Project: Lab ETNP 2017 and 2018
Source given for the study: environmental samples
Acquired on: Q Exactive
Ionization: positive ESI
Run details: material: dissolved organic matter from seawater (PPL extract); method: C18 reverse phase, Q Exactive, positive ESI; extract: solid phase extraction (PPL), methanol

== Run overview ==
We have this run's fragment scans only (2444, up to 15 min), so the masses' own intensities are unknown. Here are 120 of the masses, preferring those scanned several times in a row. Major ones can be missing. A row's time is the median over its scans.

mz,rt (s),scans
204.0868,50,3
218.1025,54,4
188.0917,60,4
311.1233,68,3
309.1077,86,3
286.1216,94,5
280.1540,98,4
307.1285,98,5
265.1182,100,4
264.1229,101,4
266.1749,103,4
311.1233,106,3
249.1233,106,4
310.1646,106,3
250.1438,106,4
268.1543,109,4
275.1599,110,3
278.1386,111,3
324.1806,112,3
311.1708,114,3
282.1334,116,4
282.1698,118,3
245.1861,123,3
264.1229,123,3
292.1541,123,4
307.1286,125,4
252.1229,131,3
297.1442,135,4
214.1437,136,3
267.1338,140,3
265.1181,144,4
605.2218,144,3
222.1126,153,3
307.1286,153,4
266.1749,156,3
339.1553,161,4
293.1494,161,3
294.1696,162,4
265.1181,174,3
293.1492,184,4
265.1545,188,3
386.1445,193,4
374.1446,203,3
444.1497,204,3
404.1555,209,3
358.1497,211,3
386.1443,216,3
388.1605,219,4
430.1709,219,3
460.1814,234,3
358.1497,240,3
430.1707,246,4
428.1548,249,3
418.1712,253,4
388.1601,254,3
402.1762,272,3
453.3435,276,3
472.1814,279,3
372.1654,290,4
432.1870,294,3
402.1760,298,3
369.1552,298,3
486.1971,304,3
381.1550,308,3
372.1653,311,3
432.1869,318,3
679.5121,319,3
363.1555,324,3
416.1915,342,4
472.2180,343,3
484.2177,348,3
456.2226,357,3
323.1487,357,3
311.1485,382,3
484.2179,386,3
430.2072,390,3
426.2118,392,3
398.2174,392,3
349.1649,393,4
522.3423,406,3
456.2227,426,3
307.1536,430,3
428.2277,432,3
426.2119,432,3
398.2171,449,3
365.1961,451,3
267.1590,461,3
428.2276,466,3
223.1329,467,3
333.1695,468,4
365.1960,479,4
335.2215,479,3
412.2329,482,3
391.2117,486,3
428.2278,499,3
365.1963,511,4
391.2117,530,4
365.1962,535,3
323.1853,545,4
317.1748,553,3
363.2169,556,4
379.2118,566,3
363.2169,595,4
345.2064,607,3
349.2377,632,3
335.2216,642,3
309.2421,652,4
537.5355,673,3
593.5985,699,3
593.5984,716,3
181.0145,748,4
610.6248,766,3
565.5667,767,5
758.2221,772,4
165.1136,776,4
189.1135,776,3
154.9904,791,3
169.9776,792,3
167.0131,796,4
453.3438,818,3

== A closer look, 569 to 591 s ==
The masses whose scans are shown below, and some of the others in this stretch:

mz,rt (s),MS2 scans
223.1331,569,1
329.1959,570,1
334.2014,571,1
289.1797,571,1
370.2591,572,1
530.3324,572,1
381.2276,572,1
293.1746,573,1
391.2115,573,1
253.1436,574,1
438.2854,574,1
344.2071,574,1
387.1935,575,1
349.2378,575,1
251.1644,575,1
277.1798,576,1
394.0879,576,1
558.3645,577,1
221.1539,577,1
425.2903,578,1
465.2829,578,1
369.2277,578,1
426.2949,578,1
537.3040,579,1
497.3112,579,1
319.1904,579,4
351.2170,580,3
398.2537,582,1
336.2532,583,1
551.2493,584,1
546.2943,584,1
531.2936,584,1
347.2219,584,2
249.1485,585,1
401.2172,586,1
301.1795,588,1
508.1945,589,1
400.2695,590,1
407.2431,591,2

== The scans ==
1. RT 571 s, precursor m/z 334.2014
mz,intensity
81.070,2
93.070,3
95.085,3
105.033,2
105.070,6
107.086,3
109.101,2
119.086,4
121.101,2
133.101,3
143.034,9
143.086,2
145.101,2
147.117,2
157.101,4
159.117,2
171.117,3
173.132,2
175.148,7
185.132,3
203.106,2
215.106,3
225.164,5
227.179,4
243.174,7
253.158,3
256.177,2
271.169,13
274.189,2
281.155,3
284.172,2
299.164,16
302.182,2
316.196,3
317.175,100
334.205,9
Ion C19H28NO4+, likely [M+NH4]+ of C19H24O4; structure open. (p = 0.98).
Peaks: m/z 334.205 precursor; m/z 317.175 C19H25O4+ (loss of NH3); m/z 299.164 C19H23O3+ (loss of H2O + NH3); m/z 271.169 C18H23O2+ (loss of CH5NO2); m/z 243.174 C17H23O+ (loss of C2H5NO3); m/z 227.179 C17H23+ (loss of C2H5NO4); m/z 225.164 C17H21+ (loss of C2H7NO4); m/z 175.148 C13H19+ (loss of C6H9NO4); m/z 143.034 C6H7O4+ (loss of C13H21N); m/z 105.070 C8H9+

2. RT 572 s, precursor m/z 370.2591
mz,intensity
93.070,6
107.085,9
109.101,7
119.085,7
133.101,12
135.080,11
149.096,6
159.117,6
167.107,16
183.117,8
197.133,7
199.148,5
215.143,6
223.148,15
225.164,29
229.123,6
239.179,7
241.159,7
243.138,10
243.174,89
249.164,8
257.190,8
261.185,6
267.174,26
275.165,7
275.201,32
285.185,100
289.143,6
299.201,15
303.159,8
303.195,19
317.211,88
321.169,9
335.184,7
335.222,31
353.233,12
Composition C20H36NO5+; not identified further. (p = 1.00).
Peaks: m/z 353.233 C20H33O5+ (loss of NH3); m/z 335.222 C20H31O4+ (loss of H2O + NH3); m/z 317.211 C20H29O3+ (loss of 2 H2O + NH3); m/z 303.195 C19H27O3+; m/z 299.201 C20H27O2+; m/z 285.185 C19H25O2+; m/z 275.201 C18H27O2+; m/z 275.165 C17H23O3+; m/z 267.174 C19H23O+; m/z 261.185 C17H25O2+; m/z 257.190 C18H25O+; m/z 243.174 C17H23O+; m/z 241.159 C17H21O+; m/z 239.179 C18H23+; m/z 225.164 C17H21+; m/z 223.148 C17H19+; m/z 199.148 C15H19+; m/z 197.133 C15H17+; m/z 183.117 C14H15+; m/z 167.107 C10H15O2+; m/z 159.117 C12H15+; m/z 149.096 C10H13O+; m/z 119.085 C9H11+; m/z 109.101 C8H13+; m/z 107.085 C8H11+; m/z 93.070 C7H9+

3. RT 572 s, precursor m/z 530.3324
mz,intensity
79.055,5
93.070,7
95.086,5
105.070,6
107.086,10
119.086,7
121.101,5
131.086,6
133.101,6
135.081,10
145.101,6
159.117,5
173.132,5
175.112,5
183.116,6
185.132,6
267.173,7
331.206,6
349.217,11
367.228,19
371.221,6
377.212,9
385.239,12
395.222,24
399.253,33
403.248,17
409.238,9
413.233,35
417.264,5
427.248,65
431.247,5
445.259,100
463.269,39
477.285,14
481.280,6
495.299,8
Ion C27H48NO9+, likely [M+NH4]+ of C27H44O9; structure open. (p = 0.97).
Peaks: m/z 481.280 C26H41O8+; m/z 477.285 C27H41O7+ (loss of 2 H2O + NH3); m/z 463.269 C26H39O7+; m/z 445.259 C26H37O6+; m/z 427.248 C26H35O5+; m/z 417.264 C25H37O5+; m/z 413.233 C25H33O5+; m/z 403.248 C24H35O5+; m/z 399.253 C25H35O4+; m/z 385.239 C24H33O4+; m/z 367.228 C24H31O3+; m/z 185.132 C14H17+; m/z 183.116 C14H15+; m/z 175.112 C12H15O+; m/z 173.132 C13H17+; m/z 159.117 C12H15+; m/z 131.086 C10H11+; m/z 121.101 C9H13+; m/z 119.086 C9H11+; m/z 107.086 C8H11+; m/z 105.070 C8H9+; m/z 95.086 C7H11+; m/z 93.070 C7H9+; m/z 79.055 C6H7+

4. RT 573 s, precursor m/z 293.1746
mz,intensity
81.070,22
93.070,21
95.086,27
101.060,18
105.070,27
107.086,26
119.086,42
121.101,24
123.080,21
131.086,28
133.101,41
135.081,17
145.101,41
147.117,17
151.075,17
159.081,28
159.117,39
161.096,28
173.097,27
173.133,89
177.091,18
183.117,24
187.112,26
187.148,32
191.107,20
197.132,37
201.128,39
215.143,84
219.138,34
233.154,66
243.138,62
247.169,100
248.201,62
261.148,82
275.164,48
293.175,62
Composition C17H25O4+; not identified further. (p = 1.00).
Peaks: m/z 293.175 precursor; m/z 275.164 C17H23O3+ (loss of H2O); m/z 261.148 C16H21O3+ (loss of CH4O); m/z 247.169 C16H23O2+ (loss of CH2O2); m/z 243.138 C16H19O2+; m/z 233.154 C15H21O2+ (loss of C2H4O2); m/z 219.138 C14H19O2+ (loss of C3H6O2); m/z 215.143 C15H19O+ (loss of C2H6O3); m/z 201.128 C14H17O+ (loss of C3H8O3); m/z 197.132 C15H17+; m/z 191.107 C12H15O2+ (loss of C5H10O2); m/z 187.148 C14H19+ (loss of C3H6O4); m/z 187.112 C13H15O+ (loss of C4H10O3); m/z 183.117 C14H15+; m/z 177.091 C11H13O2+ (loss of C6H12O2); m/z 173.133 C13H17+ (loss of C4H8O4); m/z 173.097 C12H13O+ (loss of C5H12O3); m/z 161.096 C11H13O+ (loss of C6H12O3); m/z 159.117 C12H15+ (loss of C5H10O4); m/z 159.081 C11H11O+ (loss of C6H14O3); m/z 151.075 C9H11O2+ (loss of C8H14O2); m/z 147.117 C11H15+ (loss of C6H10O4); m/z 131.086 C10H11+ (loss of C7H14O4); m/z 123.080 C8H11O+ (loss of C9H14O3); m/z 121.101 C9H13+ (loss of C8H12O4); m/z 119.086 C9H11+ (loss of C8H14O4); m/z 107.086 C8H11+ (loss of C9H14O4); m/z 105.070 C8H9+ (loss of C9H16O4); m/z 101.060 C5H9O2+ (loss of C12H16O2); m/z 95.086 C7H11+ (loss of C10H14O4); m/z 93.070 C7H9+; m/z 81.070 C6H9+

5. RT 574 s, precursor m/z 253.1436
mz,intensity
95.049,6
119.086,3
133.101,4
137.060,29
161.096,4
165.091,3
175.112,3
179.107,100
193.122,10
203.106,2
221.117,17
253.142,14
Level 3: related to the [M+H-H2O]+ ion of Methyl jasmonate, CCC=CCC1C(=O)CCC1CC(=O)OC, with +CH2O2 (+46.0055 Da). That gives C14H21O4+. Treat the relationship as a lead only.
Peaks: m/z 253.142 precursor; m/z 221.117 C13H17O3+ (loss of CH4O); m/z 203.106 C13H15O2+; m/z 193.122 C12H17O2+ (loss of C2H4O2); m/z 179.107 C11H15O2+ (loss of C3H6O2); m/z 175.112 C12H15O+ (loss of C2H6O3); m/z 165.091 C10H13O2+ (loss of C4H8O2); m/z 137.060 C8H9O2+ (loss of C6H12O2); m/z 119.086 C9H11+ (loss of C5H10O4)

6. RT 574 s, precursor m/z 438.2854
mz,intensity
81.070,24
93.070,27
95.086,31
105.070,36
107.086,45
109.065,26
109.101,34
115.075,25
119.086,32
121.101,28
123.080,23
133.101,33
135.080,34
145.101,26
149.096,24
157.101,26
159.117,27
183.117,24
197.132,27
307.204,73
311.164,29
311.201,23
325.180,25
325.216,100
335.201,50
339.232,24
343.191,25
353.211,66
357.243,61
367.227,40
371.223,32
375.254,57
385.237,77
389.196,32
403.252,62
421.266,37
Ion C24H40NO6+, likely [M+NH4]+ of C24H36O6; structure open. (p = 0.99).
Peaks: m/z 385.237 C24H33O4+ (loss of 2 H2O + NH3); m/z 375.254 C23H35O4+ (loss of CH5NO2); m/z 371.223 C23H31O4+; m/z 367.227 C24H31O3+; m/z 357.243 C23H33O3+; m/z 353.211 C23H29O3+; m/z 343.191 C21H27O4+; m/z 339.232 C23H31O2+; m/z 335.201 C23H27O2+; m/z 325.216 C22H29O2+; m/z 325.180 C21H25O3+; m/z 311.201 C21H27O2+; m/z 197.132 C15H17+; m/z 183.117 C14H15+; m/z 159.117 C12H15+; m/z 149.096 C10H13O+; m/z 123.080 C8H11O+; m/z 121.101 C9H13+; m/z 119.086 C9H11+; m/z 115.075 C6H11O2+; m/z 109.101 C8H13+; m/z 109.065 C7H9O+; m/z 107.086 C8H11+; m/z 105.070 C8H9+; m/z 95.086 C7H11+; m/z 93.070 C7H9+; m/z 81.070 C6H9+

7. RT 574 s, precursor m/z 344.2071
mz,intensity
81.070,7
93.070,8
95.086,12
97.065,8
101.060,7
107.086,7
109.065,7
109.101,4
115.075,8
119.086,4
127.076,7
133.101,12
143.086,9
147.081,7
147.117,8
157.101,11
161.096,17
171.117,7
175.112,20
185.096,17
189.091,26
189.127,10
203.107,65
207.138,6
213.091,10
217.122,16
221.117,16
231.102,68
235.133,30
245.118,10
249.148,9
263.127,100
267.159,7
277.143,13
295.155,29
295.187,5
Ion C17H30NO6+, likely [M+NH4]+ of C17H26O6; structure open. (p = 0.95).
Peaks: m/z 295.155 C16H23O5+; m/z 277.143 C16H21O4+; m/z 267.159 C15H23O4+ (loss of C2H7NO2); m/z 263.127 C15H19O4+; m/z 249.148 C15H21O3+; m/z 245.118 C15H17O3+; m/z 235.133 C14H19O3+; m/z 231.102 C14H15O3+; m/z 217.122 C14H17O2+; m/z 213.091 C14H13O2+; m/z 207.138 C13H19O2+ (loss of C4H11NO4); m/z 189.127 C13H17O+; m/z 189.091 C12H13O2+; m/z 185.096 C13H13O+; m/z 175.112 C12H15O+; m/z 171.117 C13H15+; m/z 161.096 C11H13O+; m/z 147.117 C11H15+ (loss of C6H15NO6); m/z 147.081 C10H11O+; m/z 143.086 C11H11+; m/z 127.076 C7H11O2+; m/z 119.086 C9H11+; m/z 115.075 C6H11O2+; m/z 109.101 C8H13+; m/z 109.065 C7H9O+; m/z 107.086 C8H11+; m/z 101.060 C5H9O2+; m/z 97.065 C6H9O+; m/z 95.086 C7H11+; m/z 93.070 C7H9+; m/z 81.070 C6H9+

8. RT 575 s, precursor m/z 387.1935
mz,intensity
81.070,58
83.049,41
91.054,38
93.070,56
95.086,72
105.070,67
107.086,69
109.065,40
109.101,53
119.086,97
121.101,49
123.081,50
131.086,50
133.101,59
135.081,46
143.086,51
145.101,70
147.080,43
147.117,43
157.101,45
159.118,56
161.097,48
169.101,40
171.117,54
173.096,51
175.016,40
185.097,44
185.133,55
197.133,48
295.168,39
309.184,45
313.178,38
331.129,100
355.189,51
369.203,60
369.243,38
Composition C21H32KO4+; not identified further. This ion alone may not settle the call. (p = 0.94).
Peaks: m/z 331.129 C17H24KO4+ (loss of C4H8); m/z 197.133 C15H17+; m/z 185.133 C14H17+; m/z 185.097 C13H13O+; m/z 175.016 C8H8KO2+; m/z 173.096 C12H13O+; m/z 171.117 C13H15+; m/z 169.101 C13H13+; m/z 161.097 C11H13O+; m/z 159.118 C12H15+; m/z 147.117 C11H15+; m/z 147.080 C10H11O+; m/z 143.086 C11H11+; m/z 131.086 C10H11+; m/z 123.081 C8H11O+; m/z 121.101 C9H13+; m/z 119.086 C9H11+; m/z 109.101 C8H13+; m/z 109.065 C7H9O+; m/z 107.086 C8H11+; m/z 105.070 C8H9+; m/z 95.086 C7H11+; m/z 93.070 C7H9+; m/z 91.054 C7H7+; m/z 83.049 C5H7O+; m/z 81.070 C6H9+

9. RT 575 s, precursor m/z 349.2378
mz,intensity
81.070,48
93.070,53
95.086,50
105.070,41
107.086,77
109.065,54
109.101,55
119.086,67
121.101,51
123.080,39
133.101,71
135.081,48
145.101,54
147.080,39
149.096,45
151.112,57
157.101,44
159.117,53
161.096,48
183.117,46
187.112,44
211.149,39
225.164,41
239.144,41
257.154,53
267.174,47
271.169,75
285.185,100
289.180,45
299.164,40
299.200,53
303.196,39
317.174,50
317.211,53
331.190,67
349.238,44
Composition C21H33O4+; not identified further. (p = 1.00).
Peaks: m/z 349.238 precursor; m/z 317.211 C20H29O3+ (loss of CH4O); m/z 303.196 C19H27O3+ (loss of C2H6O); m/z 299.200 C20H27O2+; m/z 289.180 C18H25O3+ (loss of C3H8O); m/z 285.185 C19H25O2+; m/z 271.169 C18H23O2+; m/z 267.174 C19H23O+; m/z 187.112 C13H15O+ (loss of C8H18O3); m/z 183.117 C14H15+; m/z 161.096 C11H13O+ (loss of C10H20O3); m/z 159.117 C12H15+ (loss of C9H18O4); m/z 151.112 C10H15O+ (loss of C11H18O3); m/z 149.096 C10H13O+; m/z 147.080 C10H11O+; m/z 123.080 C8H11O+; m/z 121.101 C9H13+; m/z 119.086 C9H11+; m/z 109.101 C8H13+; m/z 109.065 C7H9O+; m/z 107.086 C8H11+; m/z 105.070 C8H9+; m/z 95.086 C7H11+; m/z 93.070 C7H9+; m/z 81.070 C6H9+

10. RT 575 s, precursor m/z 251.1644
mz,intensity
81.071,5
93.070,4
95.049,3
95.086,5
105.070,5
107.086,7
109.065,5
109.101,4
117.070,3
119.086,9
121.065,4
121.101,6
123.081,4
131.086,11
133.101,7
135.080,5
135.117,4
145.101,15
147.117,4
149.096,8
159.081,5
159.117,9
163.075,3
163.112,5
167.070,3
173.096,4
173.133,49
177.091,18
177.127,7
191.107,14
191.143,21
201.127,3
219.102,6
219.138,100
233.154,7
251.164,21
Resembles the [M+H]+ spectrum of Methyl jasmonate (CCC=CCC1C(=O)CCC1CC(=O)OC, m/z 225.1485); the precursor differs by +C2H2. So [M+H]+ of C15H22O3. Likely change: C2H2 more (two carbons and a double bond). The scaffold is a hypothesis.
Peaks: m/z 251.164 precursor; m/z 233.154 C15H21O2+ (loss of H2O); m/z 219.138 C14H19O2+ (loss of CH4O); m/z 201.127 C14H17O+; m/z 191.143 C13H19O+ (loss of C2H4O2); m/z 191.107 C12H15O2+ (loss of C3H8O); m/z 177.127 C12H17O+ (loss of C3H6O2); m/z 177.091 C11H13O2+ (loss of C4H10O); m/z 173.133 C13H17+ (loss of C2H6O3); m/z 163.075 C10H11O2+ (loss of C5H12O); m/z 159.117 C12H15+ (loss of C3H8O3); m/z 149.096 C10H13O+ (loss of C5H10O2); m/z 147.117 C11H15+ (loss of C4H8O3); m/z 135.117 C10H15+ (loss of C5H8O3); m/z 131.086 C10H11+ (loss of C5H12O3); m/z 123.081 C8H11O+ (loss of C7H12O2); m/z 121.101 C9H13+ (loss of C6H10O3); m/z 121.065 C8H9O+ (loss of C7H14O2); m/z 119.086 C9H11+ (loss of C6H12O3); m/z 117.070 C9H9+ (loss of C6H14O3); m/z 109.101 C8H13+ (loss of C7H10O3); m/z 109.065 C7H9O+ (loss of C8H14O2); m/z 107.086 C8H11+ (loss of C7H12O3); m/z 105.070 C8H9+ (loss of C7H14O3); m/z 95.086 C7H11+ (loss of C8H12O3); m/z 95.049 C6H7O+ (loss of C9H16O2); m/z 93.070 C7H9+ (loss of C8H14O3)

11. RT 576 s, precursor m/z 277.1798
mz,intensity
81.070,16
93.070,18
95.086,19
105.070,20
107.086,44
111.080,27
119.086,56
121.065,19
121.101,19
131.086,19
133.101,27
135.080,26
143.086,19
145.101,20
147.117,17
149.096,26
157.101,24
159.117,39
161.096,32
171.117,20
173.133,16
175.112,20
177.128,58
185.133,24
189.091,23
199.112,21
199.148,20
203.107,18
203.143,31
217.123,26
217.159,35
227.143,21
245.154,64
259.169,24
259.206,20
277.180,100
Composition C17H25O3+; not identified further. (p = 0.99).
Peaks: m/z 277.180 precursor; m/z 259.169 C17H23O2+ (loss of H2O); m/z 245.154 C16H21O2+ (loss of CH4O); m/z 227.143 C16H19O+; m/z 217.159 C15H21O+ (loss of C2H4O2); m/z 217.123 C14H17O2+ (loss of C3H8O); m/z 203.143 C14H19O+ (loss of C3H6O2); m/z 203.107 C13H15O2+ (loss of C4H10O); m/z 199.148 C15H19+ (loss of C2H6O3); m/z 199.112 C14H15O+; m/z 189.091 C12H13O2+ (loss of C5H12O); m/z 185.133 C14H17+ (loss of C3H8O3); m/z 177.128 C12H17O+ (loss of C5H8O2); m/z 175.112 C12H15O+ (loss of C5H10O2); m/z 173.133 C13H17+ (loss of C4H8O3); m/z 171.117 C13H15+ (loss of C4H10O3); m/z 161.096 C11H13O+ (loss of C6H12O2); m/z 159.117 C12H15+ (loss of C5H10O3); m/z 149.096 C10H13O+ (loss of C7H12O2); m/z 147.117 C11H15+ (loss of C6H10O3); m/z 143.086 C11H11+ (loss of C6H14O3); m/z 131.086 C10H11+ (loss of C7H14O3); m/z 121.101 C9H13+ (loss of C8H12O3); m/z 121.065 C8H9O+ (loss of C9H16O2); m/z 119.086 C9H11+ (loss of C8H14O3); m/z 111.080 C7H11O+ (loss of C10H14O2); m/z 107.086 C8H11+ (loss of C9H14O3); m/z 105.070 C8H9+ (loss of C9H16O3); m/z 95.086 C7H11+ (loss of C10H14O3); m/z 93.070 C7H9+ (loss of C10H16O3); m/z 81.070 C6H9+ (loss of C11H16O3)

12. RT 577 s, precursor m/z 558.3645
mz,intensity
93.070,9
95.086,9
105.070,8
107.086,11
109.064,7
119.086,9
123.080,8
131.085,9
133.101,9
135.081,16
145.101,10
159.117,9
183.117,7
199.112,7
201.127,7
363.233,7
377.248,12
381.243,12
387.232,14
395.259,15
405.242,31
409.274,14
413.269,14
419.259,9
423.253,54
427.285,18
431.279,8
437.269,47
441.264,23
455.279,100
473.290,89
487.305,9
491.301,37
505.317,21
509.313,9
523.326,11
Ion C29H52NO9+, likely [M+NH4]+ of C29H48O9; structure open. (p = 0.95).
Peaks: m/z 523.326 C29H47O8+ (loss of H2O + NH3); m/z 505.317 C29H45O7+ (loss of 2 H2O + NH3); m/z 491.301 C28H43O7+; m/z 487.305 C29H43O6+; m/z 473.290 C28H41O6+; m/z 455.279 C28H39O5+; m/z 441.264 C27H37O5+; m/z 431.279 C26H39O5+; m/z 427.285 C27H39O4+; m/z 413.269 C26H37O4+; m/z 409.274 C27H37O3+; m/z 395.259 C26H35O3+; m/z 201.127 C14H17O+; m/z 199.112 C14H15O+; m/z 183.117 C14H15+; m/z 159.117 C12H15+; m/z 131.085 C10H11+; m/z 123.080 C8H11O+; m/z 119.086 C9H11+; m/z 109.064 C7H9O+; m/z 107.086 C8H11+; m/z 105.070 C8H9+; m/z 95.086 C7H11+; m/z 93.070 C7H9+

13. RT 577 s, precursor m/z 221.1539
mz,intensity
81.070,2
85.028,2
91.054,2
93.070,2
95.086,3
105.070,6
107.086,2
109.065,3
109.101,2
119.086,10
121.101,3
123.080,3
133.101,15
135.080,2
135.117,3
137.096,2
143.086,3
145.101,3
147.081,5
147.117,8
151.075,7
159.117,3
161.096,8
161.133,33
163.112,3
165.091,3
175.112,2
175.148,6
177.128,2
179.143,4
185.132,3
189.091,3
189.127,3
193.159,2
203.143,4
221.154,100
Composition C14H21O2+; not identified further. (p = 1.00).
Peaks: m/z 221.154 precursor; m/z 203.143 C14H19O+ (loss of H2O); m/z 193.159 C13H21O+ (loss of CO); m/z 189.127 C13H17O+ (loss of CH4O); m/z 185.132 C14H17+ (loss of 2 H2O); m/z 179.143 C12H19O+ (loss of C2H2O); m/z 177.128 C12H17O+ (loss of C2H4O); m/z 175.148 C13H19+ (loss of CH2O2); m/z 175.112 C12H15O+ (loss of C2H6O); m/z 165.091 C10H13O2+ (loss of C4H8); m/z 163.112 C11H15O+ (loss of C3H6O); m/z 161.133 C12H17+ (loss of C2H4O2); m/z 161.096 C11H13O+ (loss of C3H8O); m/z 159.117 C12H15+ (loss of C2H6O2); m/z 151.075 C9H11O2+ (loss of C5H10); m/z 147.117 C11H15+ (loss of C3H6O2); m/z 147.081 C10H11O+ (loss of C4H10O); m/z 143.086 C11H11+; m/z 137.096 C9H13O+ (loss of C5H8O); m/z 135.117 C10H15+ (loss of C4H6O2); m/z 123.080 C8H11O+ (loss of C6H10O); m/z 121.101 C9H13+ (loss of C5H8O2); m/z 119.086 C9H11+ (loss of C5H10O2); m/z 109.101 C8H13+ (loss of C6H8O2); m/z 109.065 C7H9O+ (loss of C7H12O); m/z 107.086 C8H11+ (loss of C6H10O2); m/z 105.070 C8H9+ (loss of C6H12O2); m/z 95.086 C7H11+ (loss of C7H10O2); m/z 93.070 C7H9+ (loss of C7H12O2); m/z 91.054 C7H7+ (loss of C7H14O2); m/z 85.028 C4H5O2+ (loss of C10H16); m/z 81.070 C6H9+ (loss of C8H12O2)

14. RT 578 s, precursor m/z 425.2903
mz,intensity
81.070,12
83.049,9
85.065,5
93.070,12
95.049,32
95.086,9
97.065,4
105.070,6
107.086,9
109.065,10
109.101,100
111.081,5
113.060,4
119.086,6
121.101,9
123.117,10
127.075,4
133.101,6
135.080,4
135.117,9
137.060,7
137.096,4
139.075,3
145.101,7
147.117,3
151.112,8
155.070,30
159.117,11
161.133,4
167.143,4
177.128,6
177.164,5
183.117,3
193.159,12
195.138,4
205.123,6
Composition C24H41O6+; not identified further. (p = 1.00).
Peaks: m/z 205.123 C13H17O2+; m/z 195.138 C12H19O2+; m/z 193.159 C13H21O+; m/z 177.164 C13H21+; m/z 177.128 C12H17O+; m/z 159.117 C12H15+; m/z 155.070 C8H11O3+; m/z 151.112 C10H15O+; m/z 137.060 C8H9O2+; m/z 135.117 C10H15+; m/z 123.117 C9H15+; m/z 121.101 C9H13+; m/z 119.086 C9H11+; m/z 113.060 C6H9O2+; m/z 111.081 C7H11O+; m/z 109.101 C8H13+; m/z 109.065 C7H9O+; m/z 107.086 C8H11+; m/z 105.070 C8H9+; m/z 95.086 C7H11+; m/z 95.049 C6H7O+; m/z 93.070 C7H9+; m/z 85.065 C5H9O+; m/z 83.049 C5H7O+; m/z 81.070 C6H9+

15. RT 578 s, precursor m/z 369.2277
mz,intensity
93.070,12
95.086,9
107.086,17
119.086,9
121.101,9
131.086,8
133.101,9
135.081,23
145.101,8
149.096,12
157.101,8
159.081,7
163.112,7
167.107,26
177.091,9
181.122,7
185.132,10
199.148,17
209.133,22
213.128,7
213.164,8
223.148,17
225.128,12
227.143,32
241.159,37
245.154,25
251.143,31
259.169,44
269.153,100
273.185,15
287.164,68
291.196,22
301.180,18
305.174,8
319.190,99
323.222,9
Composition C20H33O6+; not identified further. (p = 0.99).
Peaks: m/z 323.222 C19H31O4+ (loss of CH2O2); m/z 319.190 C19H27O4+; m/z 305.174 C18H25O4+; m/z 301.180 C19H25O3+; m/z 291.196 C18H27O3+ (loss of C2H6O3); m/z 287.164 C18H23O3+; m/z 273.185 C18H25O2+; m/z 269.153 C18H21O2+; m/z 259.169 C17H23O2+; m/z 251.143 C18H19O+; m/z 241.159 C17H21O+; m/z 223.148 C17H19+; m/z 199.148 C15H19+; m/z 185.132 C14H17+; m/z 181.122 C11H17O2+ (loss of C9H16O4); m/z 177.091 C11H13O2+ (loss of C9H20O4); m/z 167.107 C10H15O2+; m/z 163.112 C11H15O+; m/z 159.081 C11H11O+; m/z 149.096 C10H13O+; m/z 131.086 C10H11+; m/z 121.101 C9H13+; m/z 119.086 C9H11+; m/z 107.086 C8H11+; m/z 95.086 C7H11+; m/z 93.070 C7H9+

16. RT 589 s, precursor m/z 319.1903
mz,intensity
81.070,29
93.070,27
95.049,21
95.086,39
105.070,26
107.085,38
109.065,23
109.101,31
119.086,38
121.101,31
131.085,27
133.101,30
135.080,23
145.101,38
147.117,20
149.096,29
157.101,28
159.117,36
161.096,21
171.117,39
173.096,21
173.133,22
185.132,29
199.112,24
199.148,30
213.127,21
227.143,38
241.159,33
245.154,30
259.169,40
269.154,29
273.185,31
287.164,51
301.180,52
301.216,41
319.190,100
Composition C19H27O4+; not identified further. (p = 1.00).
Peaks: m/z 319.190 precursor; m/z 301.180 C19H25O3+ (loss of H2O); m/z 287.164 C18H23O3+ (loss of CH4O); m/z 273.185 C18H25O2+ (loss of CH2O2); m/z 269.154 C18H21O2+; m/z 259.169 C17H23O2+ (loss of C2H4O2); m/z 245.154 C16H21O2+ (loss of C3H6O2); m/z 241.159 C17H21O+ (loss of C2H6O3); m/z 227.143 C16H19O+ (loss of C3H8O3); m/z 213.127 C15H17O+ (loss of C4H10O3); m/z 199.148 C15H19+ (loss of C4H8O4); m/z 199.112 C14H15O+ (loss of C5H12O3); m/z 185.132 C14H17+ (loss of C5H10O4); m/z 173.133 C13H17+ (loss of C6H10O4); m/z 173.096 C12H13O+ (loss of C7H14O3); m/z 171.117 C13H15+ (loss of C6H12O4); m/z 161.096 C11H13O+ (loss of C8H14O3); m/z 159.117 C12H15+ (loss of C7H12O4); m/z 149.096 C10H13O+ (loss of C9H14O3); m/z 147.117 C11H15+ (loss of C8H12O4); m/z 131.085 C10H11+ (loss of C9H16O4); m/z 121.101 C9H13+ (loss of C10H14O4); m/z 119.086 C9H11+; m/z 109.101 C8H13+; m/z 109.065 C7H9O+; m/z 107.085 C8H11+; m/z 105.070 C8H9+; m/z 95.086 C7H11+; m/z 95.049 C6H7O+; m/z 93.070 C7H9+; m/z 81.070 C6H9+

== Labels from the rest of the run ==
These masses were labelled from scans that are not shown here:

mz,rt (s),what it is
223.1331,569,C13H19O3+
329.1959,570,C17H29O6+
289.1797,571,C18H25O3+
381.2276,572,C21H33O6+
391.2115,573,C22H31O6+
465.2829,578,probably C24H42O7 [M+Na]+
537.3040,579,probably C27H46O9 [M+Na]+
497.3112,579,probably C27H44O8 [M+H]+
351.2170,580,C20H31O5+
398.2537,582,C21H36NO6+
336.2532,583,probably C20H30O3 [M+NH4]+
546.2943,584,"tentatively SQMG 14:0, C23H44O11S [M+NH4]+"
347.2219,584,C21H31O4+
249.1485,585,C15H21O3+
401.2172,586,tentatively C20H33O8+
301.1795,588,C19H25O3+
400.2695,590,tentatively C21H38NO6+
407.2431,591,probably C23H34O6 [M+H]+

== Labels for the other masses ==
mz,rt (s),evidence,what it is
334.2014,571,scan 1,probably C19H24O4 [M+NH4]+
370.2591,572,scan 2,C20H36NO5+
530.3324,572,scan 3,probably C27H44O9 [M+NH4]+
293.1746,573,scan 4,C17H25O4+
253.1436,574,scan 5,C14H21O4+
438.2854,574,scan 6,probably C24H36O6 [M+NH4]+
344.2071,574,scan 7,probably C17H26O6 [M+NH4]+
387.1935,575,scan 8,probably C21H32KO4+
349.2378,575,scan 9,C21H33O4+
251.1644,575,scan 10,probably C15H22O3 [M+H]+
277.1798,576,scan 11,C17H25O3+
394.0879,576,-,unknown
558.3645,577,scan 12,probably C29H48O9 [M+NH4]+
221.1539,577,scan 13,C14H21O2+
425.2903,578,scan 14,C24H41O6+
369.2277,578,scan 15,C20H33O6+
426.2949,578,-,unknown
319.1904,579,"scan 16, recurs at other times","C19H27O4+ (perhaps background, or a peak's tail)"
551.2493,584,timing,probably [M+Na]+ of the molecule that gives 546.2943 (tentatively SQMG 14:0)
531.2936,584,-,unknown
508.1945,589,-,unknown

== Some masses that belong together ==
- At 584 s, 2 masses probably come from one molecule, tentatively SQMG 14:0 (C23H44O11S): 546.2943 [M+NH4]+ and 551.2493 [M+Na]+.